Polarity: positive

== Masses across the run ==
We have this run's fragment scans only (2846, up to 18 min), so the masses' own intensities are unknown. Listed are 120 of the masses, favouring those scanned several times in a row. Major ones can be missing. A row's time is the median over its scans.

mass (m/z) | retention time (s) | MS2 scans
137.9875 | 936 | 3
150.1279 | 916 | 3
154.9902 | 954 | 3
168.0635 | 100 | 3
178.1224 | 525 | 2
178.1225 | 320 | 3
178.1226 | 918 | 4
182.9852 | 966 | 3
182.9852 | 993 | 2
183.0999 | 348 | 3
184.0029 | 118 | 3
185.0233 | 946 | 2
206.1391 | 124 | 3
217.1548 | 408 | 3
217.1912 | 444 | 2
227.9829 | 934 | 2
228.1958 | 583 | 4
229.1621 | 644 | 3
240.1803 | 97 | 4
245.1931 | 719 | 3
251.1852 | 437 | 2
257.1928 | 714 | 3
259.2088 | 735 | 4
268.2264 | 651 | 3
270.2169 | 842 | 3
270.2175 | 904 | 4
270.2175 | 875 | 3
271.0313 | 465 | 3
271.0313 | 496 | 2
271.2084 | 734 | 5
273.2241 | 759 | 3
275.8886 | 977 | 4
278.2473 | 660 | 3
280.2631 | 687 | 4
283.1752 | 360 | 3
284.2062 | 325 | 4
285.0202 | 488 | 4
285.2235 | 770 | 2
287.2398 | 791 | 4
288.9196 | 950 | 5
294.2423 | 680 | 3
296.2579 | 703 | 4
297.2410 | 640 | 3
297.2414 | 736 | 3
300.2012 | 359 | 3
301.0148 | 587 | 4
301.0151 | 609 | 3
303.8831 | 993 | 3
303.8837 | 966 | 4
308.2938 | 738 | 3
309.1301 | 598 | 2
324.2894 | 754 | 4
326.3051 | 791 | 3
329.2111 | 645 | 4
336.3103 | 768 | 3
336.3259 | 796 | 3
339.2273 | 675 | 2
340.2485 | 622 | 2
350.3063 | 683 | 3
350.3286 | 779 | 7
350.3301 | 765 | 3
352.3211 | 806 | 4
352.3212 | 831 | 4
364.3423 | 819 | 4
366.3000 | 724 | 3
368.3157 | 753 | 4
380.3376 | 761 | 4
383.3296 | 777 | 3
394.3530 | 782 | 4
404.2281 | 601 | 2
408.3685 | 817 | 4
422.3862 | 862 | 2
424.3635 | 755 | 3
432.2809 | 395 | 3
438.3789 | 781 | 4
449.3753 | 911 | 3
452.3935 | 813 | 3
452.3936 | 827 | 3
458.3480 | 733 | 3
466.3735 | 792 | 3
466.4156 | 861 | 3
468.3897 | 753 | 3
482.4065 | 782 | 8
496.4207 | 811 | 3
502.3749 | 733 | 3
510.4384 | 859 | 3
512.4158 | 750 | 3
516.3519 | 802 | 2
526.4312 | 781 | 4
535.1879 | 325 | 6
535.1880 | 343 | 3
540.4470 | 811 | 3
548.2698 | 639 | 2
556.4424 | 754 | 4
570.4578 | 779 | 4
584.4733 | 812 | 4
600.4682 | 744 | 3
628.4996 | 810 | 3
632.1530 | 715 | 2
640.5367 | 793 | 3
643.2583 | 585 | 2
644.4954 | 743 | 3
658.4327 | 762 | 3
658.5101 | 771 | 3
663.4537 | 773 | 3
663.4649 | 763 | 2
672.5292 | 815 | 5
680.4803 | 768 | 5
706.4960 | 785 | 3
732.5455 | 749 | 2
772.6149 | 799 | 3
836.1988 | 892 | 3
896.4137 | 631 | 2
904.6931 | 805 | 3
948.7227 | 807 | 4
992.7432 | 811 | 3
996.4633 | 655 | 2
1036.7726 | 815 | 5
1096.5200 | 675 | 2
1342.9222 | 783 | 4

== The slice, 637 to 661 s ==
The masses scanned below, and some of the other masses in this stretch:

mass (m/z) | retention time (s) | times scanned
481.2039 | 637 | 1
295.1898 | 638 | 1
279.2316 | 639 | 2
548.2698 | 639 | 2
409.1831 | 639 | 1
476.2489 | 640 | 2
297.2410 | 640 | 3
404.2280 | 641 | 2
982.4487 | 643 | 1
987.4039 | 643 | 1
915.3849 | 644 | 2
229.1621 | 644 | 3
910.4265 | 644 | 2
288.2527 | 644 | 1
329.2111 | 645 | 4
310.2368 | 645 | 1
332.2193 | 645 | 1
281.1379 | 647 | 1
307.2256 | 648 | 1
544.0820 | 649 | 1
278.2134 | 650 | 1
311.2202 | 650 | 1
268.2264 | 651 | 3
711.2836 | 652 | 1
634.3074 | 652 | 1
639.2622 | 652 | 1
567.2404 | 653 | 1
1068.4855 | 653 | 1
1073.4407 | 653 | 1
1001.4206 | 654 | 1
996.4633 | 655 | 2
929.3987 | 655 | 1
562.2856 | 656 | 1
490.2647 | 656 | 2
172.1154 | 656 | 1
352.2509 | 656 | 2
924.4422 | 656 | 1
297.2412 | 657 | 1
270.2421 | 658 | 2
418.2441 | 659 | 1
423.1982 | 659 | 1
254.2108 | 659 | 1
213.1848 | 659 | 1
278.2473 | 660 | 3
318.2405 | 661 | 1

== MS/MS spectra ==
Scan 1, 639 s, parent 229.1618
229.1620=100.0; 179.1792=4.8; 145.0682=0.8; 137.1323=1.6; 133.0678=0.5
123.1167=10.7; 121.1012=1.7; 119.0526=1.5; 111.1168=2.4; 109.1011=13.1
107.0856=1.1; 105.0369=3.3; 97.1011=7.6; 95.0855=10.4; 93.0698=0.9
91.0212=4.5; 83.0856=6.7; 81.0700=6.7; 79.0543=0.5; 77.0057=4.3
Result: Likely formula C13H24OS ([M+H]+, ion C13H25OS+). (p = 0.91).
Assigned peaks:
  77.0057: C2H5OS+ loss of C11H20
  81.0700: C6H9+ loss of C7H16OS
  83.0856: C6H11+ loss of C7H14OS
  91.0212: C3H7OS+ loss of C10H18
  93.0698: C7H9+
  95.0855: C7H11+ loss of C6H14OS
  97.1011: C7H13+ loss of C6H12OS
  105.0369: C4H9OS+ loss of C9H16
  107.0856: C8H11+
  109.1011: C8H13+ loss of C5H12OS
  111.1168: C8H15+ loss of C5H10OS
  119.0526: C5H11OS+ loss of C8H14
  121.1012: C9H13+
  123.1167: C9H15+ loss of C4H10OS
  133.0678: C6H13OS+ loss of C7H12
  137.1323: C10H17+ loss of C3H8OS
  145.0682: C7H13OS+ loss of C6H12
  179.1792: C13H23+ loss of H2OS
  229.1620: precursor

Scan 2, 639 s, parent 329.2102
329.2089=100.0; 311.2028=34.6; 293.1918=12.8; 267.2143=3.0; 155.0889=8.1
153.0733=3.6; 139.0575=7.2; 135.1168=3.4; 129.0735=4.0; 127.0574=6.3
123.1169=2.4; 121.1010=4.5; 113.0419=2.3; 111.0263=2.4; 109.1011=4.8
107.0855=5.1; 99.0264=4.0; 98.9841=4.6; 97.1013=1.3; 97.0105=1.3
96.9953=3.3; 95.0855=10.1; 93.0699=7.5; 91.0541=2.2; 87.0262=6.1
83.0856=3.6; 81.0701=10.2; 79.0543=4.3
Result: Fragments with one fitting formula: 135.1168 C10H15+, 123.1169 C9H15+, 121.1010 C9H13+, 109.1011 C8H13+, 107.0855 C8H11+, 95.0855 C7H11+, 93.0699 C7H9+, 91.0541 C7H7+, 83.0856 C6H11+, 81.0701 C6H9+, 79.0543 C6H7+.

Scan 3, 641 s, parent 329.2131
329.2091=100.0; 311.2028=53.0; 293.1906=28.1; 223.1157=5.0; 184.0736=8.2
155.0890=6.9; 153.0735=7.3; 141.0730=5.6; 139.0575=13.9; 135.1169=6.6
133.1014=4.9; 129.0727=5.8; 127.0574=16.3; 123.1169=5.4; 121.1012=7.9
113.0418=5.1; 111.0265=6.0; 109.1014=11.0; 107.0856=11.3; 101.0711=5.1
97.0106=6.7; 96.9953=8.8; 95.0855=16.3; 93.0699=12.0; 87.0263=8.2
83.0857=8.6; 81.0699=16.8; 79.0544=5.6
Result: Neutral losses: H2O to 311.2028. Fragments with one fitting formula: 135.1169 C10H15+, 133.1014 C10H13+, 123.1169 C9H15+, 121.1012 C9H13+, 109.1014 C8H13+, 107.0856 C8H11+, 101.0711 C4H9N2O+, 95.0855 C7H11+, 93.0699 C7H9+, 83.0857 C6H11+, 81.0699 C6H9+, 79.0544 C6H7+. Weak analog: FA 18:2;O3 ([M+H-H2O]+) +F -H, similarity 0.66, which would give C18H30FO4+.

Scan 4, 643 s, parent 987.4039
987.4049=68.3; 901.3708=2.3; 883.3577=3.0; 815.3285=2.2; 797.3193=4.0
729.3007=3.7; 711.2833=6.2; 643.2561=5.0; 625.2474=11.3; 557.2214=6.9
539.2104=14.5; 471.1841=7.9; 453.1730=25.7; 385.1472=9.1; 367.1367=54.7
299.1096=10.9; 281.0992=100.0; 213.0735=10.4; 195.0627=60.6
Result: Likely formula C44H68O23 ([M+Na]+, ion C44H68NaO23+). (p = 0.95).
Assigned peaks:
  195.0627: C8H12NaO4+
  213.0735: C8H14NaO5+
  281.0992: C12H18NaO6+
  299.1096: C12H20NaO7+
  367.1367: C16H24NaO8+
  385.1472: C16H26NaO9+
  453.1730: C20H30NaO10+
  643.2561: C28H44NaO15+
  987.4049: precursor
Possible structures for C44H68O23 [M+Na]+ (probability):
  CC(O)CC(=O)OC(C)CC(=O)OC(C)CC(=O)OC(C)CC(=O)OC(C)CC(=O)OC(C)CC(=O)OC(C)CC(=O)OC(C)CC(=O)OC(C)CC(=O)OC(C)CC(=O)OC(C)CC(=O)O (in silico) 22%
  none of these 78%

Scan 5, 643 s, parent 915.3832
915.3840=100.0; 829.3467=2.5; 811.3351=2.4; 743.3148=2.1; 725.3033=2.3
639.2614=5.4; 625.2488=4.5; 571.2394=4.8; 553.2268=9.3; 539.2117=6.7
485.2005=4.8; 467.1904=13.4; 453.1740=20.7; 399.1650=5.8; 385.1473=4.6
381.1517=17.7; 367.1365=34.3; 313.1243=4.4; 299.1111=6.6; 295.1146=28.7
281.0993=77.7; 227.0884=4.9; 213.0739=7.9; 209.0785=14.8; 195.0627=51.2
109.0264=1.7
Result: Best ion formula, uncertain: C41H64NaO21+. (p = 0.58).
Assigned peaks:
  195.0627: C8H12NaO4+
  209.0785: C9H14NaO4+
  213.0739: C8H14NaO5+
  227.0884: C9H16NaO5+
  281.0993: C12H18NaO6+
  295.1146: C13H20NaO6+
  313.1243: C13H22NaO7+
  367.1365: C16H24NaO8+
  381.1517: C17H26NaO8+
  399.1650: C19H27O9+
  571.2394: C27H39O13+
  639.2614: C29H44NaO14+
  915.3840: precursor

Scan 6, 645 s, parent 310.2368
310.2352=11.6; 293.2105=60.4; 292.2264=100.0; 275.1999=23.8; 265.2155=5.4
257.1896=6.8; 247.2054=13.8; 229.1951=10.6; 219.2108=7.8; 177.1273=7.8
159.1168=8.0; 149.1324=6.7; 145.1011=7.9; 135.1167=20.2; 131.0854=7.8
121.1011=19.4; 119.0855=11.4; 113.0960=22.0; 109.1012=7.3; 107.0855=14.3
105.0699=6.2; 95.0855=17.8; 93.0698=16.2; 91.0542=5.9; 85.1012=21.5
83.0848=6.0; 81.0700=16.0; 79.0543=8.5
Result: Composition C18H32NO3+; not identified further. (p = 0.99).
Assigned peaks:
  79.0543: C6H7+
  81.0700: C6H9+
  83.0848: C6H11+
  85.1012: C6H13+
  91.0542: C7H7+
  93.0698: C7H9+
  95.0855: C7H11+
  105.0699: C8H9+
  107.0855: C8H11+
  109.1012: C8H13+
  113.0960: C7H13O+ loss of C11H19NO2
  119.0855: C9H11+ loss of C9H21NO3
  121.1011: C9H13+ loss of C9H19NO3
  131.0854: C10H11+
  135.1167: C10H15+ loss of C8H17NO3
  145.1011: C11H13+
  149.1324: C11H17+ loss of C7H15NO3
  159.1168: C12H15+
  177.1273: C12H17O+ loss of C6H15NO2
  219.2108: C16H27+ loss of C2H5NO3
  229.1951: C17H25+
  247.2054: C17H27O+ loss of CH5NO2
  257.1896: C18H25O+ loss of 2 H2O + NH3
  265.2155: C17H29O2+ loss of CH3NO
  275.1999: C18H27O2+ loss of H2O + NH3
  292.2264: C18H30NO2+ loss of H2O
  293.2105: C18H29O3+ loss of NH3
  310.2352: precursor

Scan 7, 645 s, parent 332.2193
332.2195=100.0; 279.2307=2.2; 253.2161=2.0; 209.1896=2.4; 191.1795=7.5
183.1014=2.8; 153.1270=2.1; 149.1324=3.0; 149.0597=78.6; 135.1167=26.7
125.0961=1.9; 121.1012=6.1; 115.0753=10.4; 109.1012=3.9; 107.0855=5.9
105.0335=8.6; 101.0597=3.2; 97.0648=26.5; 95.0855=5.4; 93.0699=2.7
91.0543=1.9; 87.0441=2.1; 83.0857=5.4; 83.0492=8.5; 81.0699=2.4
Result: Composition C18H31NNaO3+; not identified further. This ion alone may not settle the call. (p = 0.97).
Assigned peaks:
  83.0492: C5H7O+
  83.0857: C6H11+
  95.0855: C7H11+
  97.0648: C6H9O+
  101.0597: C5H9O2+
  105.0335: C7H5O+
  107.0855: C8H11+
  109.1012: C8H13+
  115.0753: C6H11O2+
  121.1012: C9H13+
  135.1167: C10H15+ loss of C8H16NNaO3
  149.0597: C9H9O2+
  191.1795: C14H23+ loss of C4H8NNaO3
  332.2195: precursor

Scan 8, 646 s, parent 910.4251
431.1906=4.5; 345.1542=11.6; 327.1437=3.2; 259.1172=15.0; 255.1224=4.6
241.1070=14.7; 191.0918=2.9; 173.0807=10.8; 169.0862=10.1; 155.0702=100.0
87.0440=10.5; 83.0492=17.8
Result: Best ion formula, uncertain: C41H68NO21+. (p = 0.53).
Assigned peaks:
  83.0492: C5H7O+
  87.0440: C4H7O2+
  155.0702: C8H11O3+
  169.0862: C9H13O3+
  173.0807: C8H13O4+
  241.1070: C12H17O5+
  255.1224: C13H19O5+
  259.1172: C12H19O6+
  345.1542: C16H25O8+
  431.1906: C20H31O10+

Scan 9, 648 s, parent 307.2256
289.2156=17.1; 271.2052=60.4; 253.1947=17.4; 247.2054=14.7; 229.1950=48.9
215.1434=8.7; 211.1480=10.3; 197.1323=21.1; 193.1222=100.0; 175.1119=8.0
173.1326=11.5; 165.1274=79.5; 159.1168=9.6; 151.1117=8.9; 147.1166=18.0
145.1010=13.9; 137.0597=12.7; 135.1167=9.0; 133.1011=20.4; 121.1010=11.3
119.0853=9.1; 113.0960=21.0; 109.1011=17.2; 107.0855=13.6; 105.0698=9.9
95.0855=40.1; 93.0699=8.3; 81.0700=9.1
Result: Composition C19H31O3+; not identified further. (p = 0.91).
Assigned peaks:
  81.0700: C6H9+
  93.0699: C7H9+
  95.0855: C7H11+
  105.0698: C8H9+
  107.0855: C8H11+
  109.1011: C8H13+ loss of C11H18O3
  113.0960: C7H13O+ loss of C12H18O2
  119.0853: C9H11+ loss of C10H20O3
  121.1010: C9H13+ loss of C10H18O3
  133.1011: C10H13+ loss of C9H18O3
  135.1167: C10H15+ loss of C9H16O3
  137.0597: C8H9O2+ loss of C11H22O
  145.1010: C11H13+ loss of C8H18O3
  147.1166: C11H15+ loss of C8H16O3
  151.1117: C10H15O+ loss of C9H16O2
  159.1168: C12H15+ loss of C7H16O3
  165.1274: C11H17O+ loss of C8H14O2
  173.1326: C13H17+ loss of C6H14O3
  175.1119: C12H15O+ loss of C7H16O2
  193.1222: C12H17O2+ loss of C7H14O
  211.1480: C16H19+
  229.1950: C17H25+ loss of C2H6O3
  247.2054: C17H27O+ loss of C2H4O2
  253.1947: C19H25+ loss of 3 H2O
  271.2052: C19H27O+ loss of 2 H2O
  289.2156: C19H29O2+ loss of H2O

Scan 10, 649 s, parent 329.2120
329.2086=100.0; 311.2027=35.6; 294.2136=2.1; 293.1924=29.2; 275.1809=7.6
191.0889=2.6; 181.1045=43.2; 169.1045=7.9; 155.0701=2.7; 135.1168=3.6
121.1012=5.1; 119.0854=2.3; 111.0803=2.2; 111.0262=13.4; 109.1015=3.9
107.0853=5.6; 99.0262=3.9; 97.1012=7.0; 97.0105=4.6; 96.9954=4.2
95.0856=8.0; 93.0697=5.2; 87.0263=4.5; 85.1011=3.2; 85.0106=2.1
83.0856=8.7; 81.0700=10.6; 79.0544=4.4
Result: Neutral losses: H2O to 311.2027, 3 H2O to 275.1809. Fragments with one fitting formula: 155.0701 C8H11O3+, 135.1168 C10H15+, 121.1012 C9H13+, 119.0854 C9H11+, 111.0803 C7H11O+, 109.1015 C8H13+, 107.0853 C8H11+, 97.1012 C7H13+, 95.0856 C7H11+, 93.0697 C7H9+, 85.1011 C6H13+, 83.0856 C6H11+, 81.0700 C6H9+, 79.0544 C6H7+.

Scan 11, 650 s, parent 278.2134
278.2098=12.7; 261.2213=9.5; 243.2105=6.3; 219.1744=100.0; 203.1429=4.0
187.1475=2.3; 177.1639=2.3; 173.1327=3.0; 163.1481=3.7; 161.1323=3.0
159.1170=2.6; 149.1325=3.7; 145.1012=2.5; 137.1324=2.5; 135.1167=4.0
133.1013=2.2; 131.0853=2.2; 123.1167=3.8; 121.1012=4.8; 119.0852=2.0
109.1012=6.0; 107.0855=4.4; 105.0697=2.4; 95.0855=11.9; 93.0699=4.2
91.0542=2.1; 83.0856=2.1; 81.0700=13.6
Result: Fragments with one fitting formula: 109.1012 C8H13+, 95.0855 C7H11+, 81.0700 C6H9+.

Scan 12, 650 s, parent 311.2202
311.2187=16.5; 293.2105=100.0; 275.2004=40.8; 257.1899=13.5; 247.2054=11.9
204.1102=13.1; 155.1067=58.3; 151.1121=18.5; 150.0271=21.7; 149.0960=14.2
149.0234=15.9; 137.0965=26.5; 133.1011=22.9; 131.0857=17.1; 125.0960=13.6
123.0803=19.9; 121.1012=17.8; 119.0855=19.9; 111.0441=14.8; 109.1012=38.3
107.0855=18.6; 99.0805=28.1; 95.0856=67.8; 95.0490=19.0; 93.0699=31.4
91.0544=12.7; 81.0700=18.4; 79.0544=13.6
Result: Composition C18H31O4+; not identified further. (p = 1.00).
Assigned peaks:
  79.0544: C6H7+
  81.0700: C6H9+
  91.0544: C7H7+
  93.0699: C7H9+
  95.0490: C6H7O+
  95.0856: C7H11+
  99.0805: C6H11O+
  107.0855: C8H11+
  109.1012: C8H13+
  111.0441: C6H7O2+
  119.0855: C9H11+ loss of C9H20O4
  121.1012: C9H13+ loss of C9H18O4
  123.0803: C8H11O+ loss of C10H20O3
  125.0960: C8H13O+ loss of C10H18O3
  131.0857: C10H11+
  133.1011: C10H13+ loss of C8H18O4
  137.0965: C9H13O+ loss of C9H18O3
  149.0960: C10H13O+ loss of C8H18O3
  151.1121: C10H15O+ loss of C8H16O3
  155.1067: C9H15O2+ loss of C9H16O2
  247.2054: C17H27O+ loss of CH2O2 + H2O
  257.1899: C18H25O+ loss of 3 H2O
  275.2004: C18H27O2+ loss of 2 H2O
  293.2105: C18H29O3+ loss of H2O
  311.2187: precursor

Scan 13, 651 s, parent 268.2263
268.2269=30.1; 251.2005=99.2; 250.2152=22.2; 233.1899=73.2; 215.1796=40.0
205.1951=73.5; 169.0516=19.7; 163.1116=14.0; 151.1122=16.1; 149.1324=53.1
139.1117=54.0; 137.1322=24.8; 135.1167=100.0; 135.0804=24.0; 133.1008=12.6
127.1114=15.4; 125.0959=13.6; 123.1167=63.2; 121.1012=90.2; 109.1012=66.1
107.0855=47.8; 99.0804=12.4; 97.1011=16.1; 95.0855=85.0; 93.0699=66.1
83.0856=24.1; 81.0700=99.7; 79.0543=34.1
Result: Composition C16H30NO2+; not identified further. (p = 1.00).
Assigned peaks:
  79.0543: C6H7+ loss of C10H23NO2
  81.0700: C6H9+ loss of C10H21NO2
  83.0856: C6H11+ loss of C10H19NO2
  93.0699: C7H9+ loss of C9H21NO2
  95.0855: C7H11+ loss of C9H19NO2
  97.1011: C7H13+ loss of C9H17NO2
  99.0804: C6H11O+ loss of C10H19NO
  107.0855: C8H11+ loss of C8H19NO2
  109.1012: C8H13+ loss of C8H17NO2
  121.1012: C9H13+ loss of C7H17NO2
  123.1167: C9H15+ loss of C7H15NO2
  125.0959: C8H13O+ loss of C8H17NO
  127.1114: C8H15O+ loss of C8H15NO
  133.1008: C10H13+
  135.0804: C9H11O+
  135.1167: C10H15+ loss of C6H15NO2
  137.1322: C10H17+ loss of C6H13NO2
  139.1117: C9H15O+ loss of C7H15NO
  149.1324: C11H17+ loss of C5H13NO2
  151.1122: C10H15O+ loss of C6H15NO
  205.1951: C15H25+ loss of CH5NO2
  215.1796: C16H23+ loss of 2 H2O + NH3
  233.1899: C16H25O+ loss of H2O + NH3
  250.2152: C16H28NO+ loss of H2O
  251.2005: C16H27O2+ loss of NH3
  268.2269: precursor

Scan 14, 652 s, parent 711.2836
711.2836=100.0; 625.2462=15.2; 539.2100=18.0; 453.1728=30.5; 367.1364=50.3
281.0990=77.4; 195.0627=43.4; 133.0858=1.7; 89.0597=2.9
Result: Composition C32H48NaO16+; not identified further. (p = 0.99).
Assigned peaks:
  195.0627: C8H12NaO4+
  281.0990: C12H18NaO6+
  367.1364: C16H24NaO8+
  453.1728: C20H30NaO10+
  711.2836: precursor

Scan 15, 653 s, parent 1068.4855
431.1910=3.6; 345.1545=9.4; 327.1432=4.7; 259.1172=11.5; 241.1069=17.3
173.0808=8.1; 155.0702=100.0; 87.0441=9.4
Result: Likely formula C48H74O25 ([M+NH4]+, ion C48H78NO25+). (p = 0.90).
Assigned peaks:
  87.0441: C4H7O2+
  155.0702: C8H11O3+
  173.0808: C8H13O4+
  241.1069: C12H17O5+
  259.1172: C12H19O6+
  327.1432: C16H23O7+
  345.1545: C16H25O8+
Possible structures for C48H74O25 [M+NH4]+ (probability):
  CC(O)CC(=O)OC(C)CC(=O)OC(C)CC(=O)OC(C)CC(=O)OC(C)CC(=O)OC(C)CC(=O)OC(C)CC(=O)OC(C)CC(=O)OC(C)CC(=O)OC(C)CC(=O)OC(C)CC(=O)OC(C)CC(=O)O (in silico) 21%
  none of these 79%

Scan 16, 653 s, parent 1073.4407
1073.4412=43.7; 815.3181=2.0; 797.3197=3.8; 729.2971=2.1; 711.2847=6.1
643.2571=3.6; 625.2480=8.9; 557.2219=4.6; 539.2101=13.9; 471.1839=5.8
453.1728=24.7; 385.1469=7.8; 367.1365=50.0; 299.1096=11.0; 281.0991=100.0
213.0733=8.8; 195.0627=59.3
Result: Appears at about the same time as scan 15, and the two masses fit one molecule, C48H74O25, as [M+NH4]+ there and [M+Na]+ here. So this ion is probably C48H74NaO25+.
Assigned peaks:
  195.0627: C8H12NaO4+
  213.0733: C8H14NaO5+
  281.0991: C12H18NaO6+
  299.1096: C12H20NaO7+
  367.1365: C16H24NaO8+
  385.1469: C16H26NaO9+
  453.1728: C20H30NaO10+
  1073.4412: precursor
Possible structures for C48H74O25 [M+Na]+ (probability):
  CC(O)CC(=O)OC(C)CC(=O)OC(C)CC(=O)OC(C)CC(=O)OC(C)CC(=O)OC(C)CC(=O)OC(C)CC(=O)OC(C)CC(=O)OC(C)CC(=O)OC(C)CC(=O)OC(C)CC(=O)OC(C)CC(=O)O (in silico) 22%
  none of these 78%

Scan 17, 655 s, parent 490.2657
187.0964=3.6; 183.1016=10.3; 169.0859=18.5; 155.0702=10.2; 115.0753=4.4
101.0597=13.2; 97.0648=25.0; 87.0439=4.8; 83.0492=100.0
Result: Likely formula C23H36O10 ([M+NH4]+, ion C23H40NO10+). (p = 0.73).
Assigned peaks:
  83.0492: C5H7O+
  87.0439: C4H7O2+
  97.0648: C6H9O+
  101.0597: C5H9O2+
  115.0753: C6H11O2+
  155.0702: C8H11O3+
  169.0859: C9H13O3+
  183.1016: C10H15O3+

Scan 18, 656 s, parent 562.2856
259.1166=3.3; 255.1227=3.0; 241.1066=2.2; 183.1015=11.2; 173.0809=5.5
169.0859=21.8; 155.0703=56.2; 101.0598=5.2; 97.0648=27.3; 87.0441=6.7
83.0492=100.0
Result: Likely formula C26H40O12 ([M+NH4]+, ion C26H44NO12+). (p = 0.93).
Assigned peaks:
  83.0492: C5H7O+
  87.0441: C4H7O2+
  97.0648: C6H9O+
  101.0598: C5H9O2+
  155.0703: C8H11O3+
  169.0859: C9H13O3+
  173.0809: C8H13O4+
  183.1015: C10H15O3+

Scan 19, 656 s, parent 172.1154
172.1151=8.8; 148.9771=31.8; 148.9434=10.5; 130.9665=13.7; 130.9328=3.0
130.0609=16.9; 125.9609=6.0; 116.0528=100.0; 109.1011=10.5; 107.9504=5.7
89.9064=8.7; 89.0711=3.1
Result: Likely formula C9H17NS ([M+H]+, ion C9H18NS+). (p = 0.72).
Assigned peaks:
  109.1011: C8H13+ loss of CH5NS
  116.0528: C5H10NS+ loss of C4H8
  172.1151: precursor
Possible structures for C9H17NS [M+H]+ (probability):
  CC1=NC(CC(C)C)SC1C 9%
  CCC(C)CCCCN=C=S (in silico) 3%
  none of these 88%

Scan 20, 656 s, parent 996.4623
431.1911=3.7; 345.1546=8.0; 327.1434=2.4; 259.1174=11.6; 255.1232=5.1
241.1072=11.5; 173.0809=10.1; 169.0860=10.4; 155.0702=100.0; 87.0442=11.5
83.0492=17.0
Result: Fragments with one fitting formula: 155.0702 C8H11O3+, 87.0442 C4H7O2+, 83.0492 C5H7O+.

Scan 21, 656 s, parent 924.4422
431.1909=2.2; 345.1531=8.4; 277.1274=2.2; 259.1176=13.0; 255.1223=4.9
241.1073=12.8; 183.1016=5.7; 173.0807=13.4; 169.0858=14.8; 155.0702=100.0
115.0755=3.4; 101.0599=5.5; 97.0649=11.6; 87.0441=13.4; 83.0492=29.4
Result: Best ion formula, uncertain: C42H70NO21+. (p = 0.68).
Assigned peaks:
  83.0492: C5H7O+
  87.0441: C4H7O2+
  97.0649: C6H9O+
  101.0599: C5H9O2+
  155.0702: C8H11O3+
  169.0858: C9H13O3+
  173.0807: C8H13O4+
  183.1016: C10H15O3+
  241.1073: C12H17O5+
  255.1223: C13H19O5+
  259.1176: C12H19O6+
  345.1531: C16H25O8+

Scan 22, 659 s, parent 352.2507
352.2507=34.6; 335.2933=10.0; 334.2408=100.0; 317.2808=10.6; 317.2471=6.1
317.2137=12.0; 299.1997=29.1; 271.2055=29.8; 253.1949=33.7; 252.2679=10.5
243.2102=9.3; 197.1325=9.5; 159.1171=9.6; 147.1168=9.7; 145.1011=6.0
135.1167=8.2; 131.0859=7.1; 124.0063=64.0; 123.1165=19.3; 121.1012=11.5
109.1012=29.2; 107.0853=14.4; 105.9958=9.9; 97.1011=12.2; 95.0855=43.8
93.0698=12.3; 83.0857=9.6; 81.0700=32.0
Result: Likely formula C17H37NO4S ([M+H]+, ion C17H38NO4S+). (p = 0.90).
Assigned peaks:
  81.0700: C6H9+
  83.0857: C6H11+
  93.0698: C7H9+
  95.0855: C7H11+
  97.1011: C7H13+
  105.9958: C2H4NO2S+
  107.0853: C8H11+
  109.1012: C8H13+
  121.1012: C9H13+
  123.1165: C9H15+
  124.0063: C2H6NO3S+
  131.0859: C10H11+
  135.1167: C10H15+
  145.1011: C11H13+
  147.1168: C11H15+
  159.1171: C12H15+
  252.2679: C17H34N+
  317.2137: C17H33O3S+ loss of H2O + NH3
  334.2408: C17H36NO3S+ loss of H2O
  352.2507: precursor

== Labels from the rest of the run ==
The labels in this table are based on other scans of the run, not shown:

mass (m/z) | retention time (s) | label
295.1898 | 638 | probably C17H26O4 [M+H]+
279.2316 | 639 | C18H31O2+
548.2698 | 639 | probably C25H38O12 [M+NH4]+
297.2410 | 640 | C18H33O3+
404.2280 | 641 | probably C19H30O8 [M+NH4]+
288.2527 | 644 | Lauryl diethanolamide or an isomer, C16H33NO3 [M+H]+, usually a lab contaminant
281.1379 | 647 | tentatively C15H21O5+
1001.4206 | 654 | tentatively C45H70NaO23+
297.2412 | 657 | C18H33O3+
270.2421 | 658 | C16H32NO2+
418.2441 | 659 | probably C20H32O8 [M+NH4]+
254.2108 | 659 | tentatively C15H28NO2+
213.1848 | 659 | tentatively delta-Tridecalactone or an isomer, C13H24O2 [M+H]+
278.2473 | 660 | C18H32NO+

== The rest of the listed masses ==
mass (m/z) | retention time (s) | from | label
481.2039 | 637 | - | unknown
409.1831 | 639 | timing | probably [M+Na]+ of the molecule that gives 404.2280 (C19H30O8)
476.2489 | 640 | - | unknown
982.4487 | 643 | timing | probably [M+NH4]+ of the molecule that gives 987.4039 (C44H68O23)
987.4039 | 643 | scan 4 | probably C44H68O23 [M+Na]+
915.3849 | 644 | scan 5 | tentatively C41H64NaO21+
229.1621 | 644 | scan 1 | probably C13H24OS [M+H]+
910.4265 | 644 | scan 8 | tentatively C41H68NO21+
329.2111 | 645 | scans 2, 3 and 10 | unknown
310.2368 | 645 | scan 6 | C18H32NO3+
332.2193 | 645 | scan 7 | probably C18H31NNaO3+
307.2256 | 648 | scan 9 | C19H31O3+
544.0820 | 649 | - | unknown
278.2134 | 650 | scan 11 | unknown
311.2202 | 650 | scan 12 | C18H31O4+
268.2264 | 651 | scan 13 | C16H30NO2+
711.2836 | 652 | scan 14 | C32H48NaO16+
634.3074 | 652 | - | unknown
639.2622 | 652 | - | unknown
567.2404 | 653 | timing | probably [M+Na]+ of the molecule that gives 562.2856 (C26H40O12)
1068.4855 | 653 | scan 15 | probably C48H74O25 [M+NH4]+
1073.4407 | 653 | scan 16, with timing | probably [M+Na]+ of the molecule that gives 1068.4855 (C48H74O25)
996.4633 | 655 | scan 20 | unknown
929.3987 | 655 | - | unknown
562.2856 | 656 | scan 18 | probably C26H40O12 [M+NH4]+
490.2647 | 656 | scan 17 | probably C23H36O10 [M+NH4]+
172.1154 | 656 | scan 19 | probably C9H17NS [M+H]+
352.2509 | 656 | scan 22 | probably C17H37NO4S [M+H]+
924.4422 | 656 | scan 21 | tentatively C42H70NO21+
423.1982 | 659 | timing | probably [M+Na]+ of the molecule that gives 418.2441 (C20H32O8)
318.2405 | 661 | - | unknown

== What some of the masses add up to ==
- At 641 s, 2 masses probably come from one molecule, C19H30O8: 404.2280 [M+NH4]+ and 409.1831 [M+Na]+.
- At 643 s, 2 masses probably come from one molecule, C44H68O23: 987.4039 [M+Na]+ and 982.4487 [M+NH4]+.
- At 653 s, 2 masses probably come from one molecule, C48H74O25: 1068.4855 [M+NH4]+ and 1073.4407 [M+Na]+.
- At 656 s, 2 masses probably come from one molecule, C26H40O12: 562.2856 [M+NH4]+ and 567.2404 [M+Na]+.
- At 659 s, 2 masses probably come from one molecule, C20H32O8: 418.2441 [M+NH4]+ and 423.1982 [M+Na]+.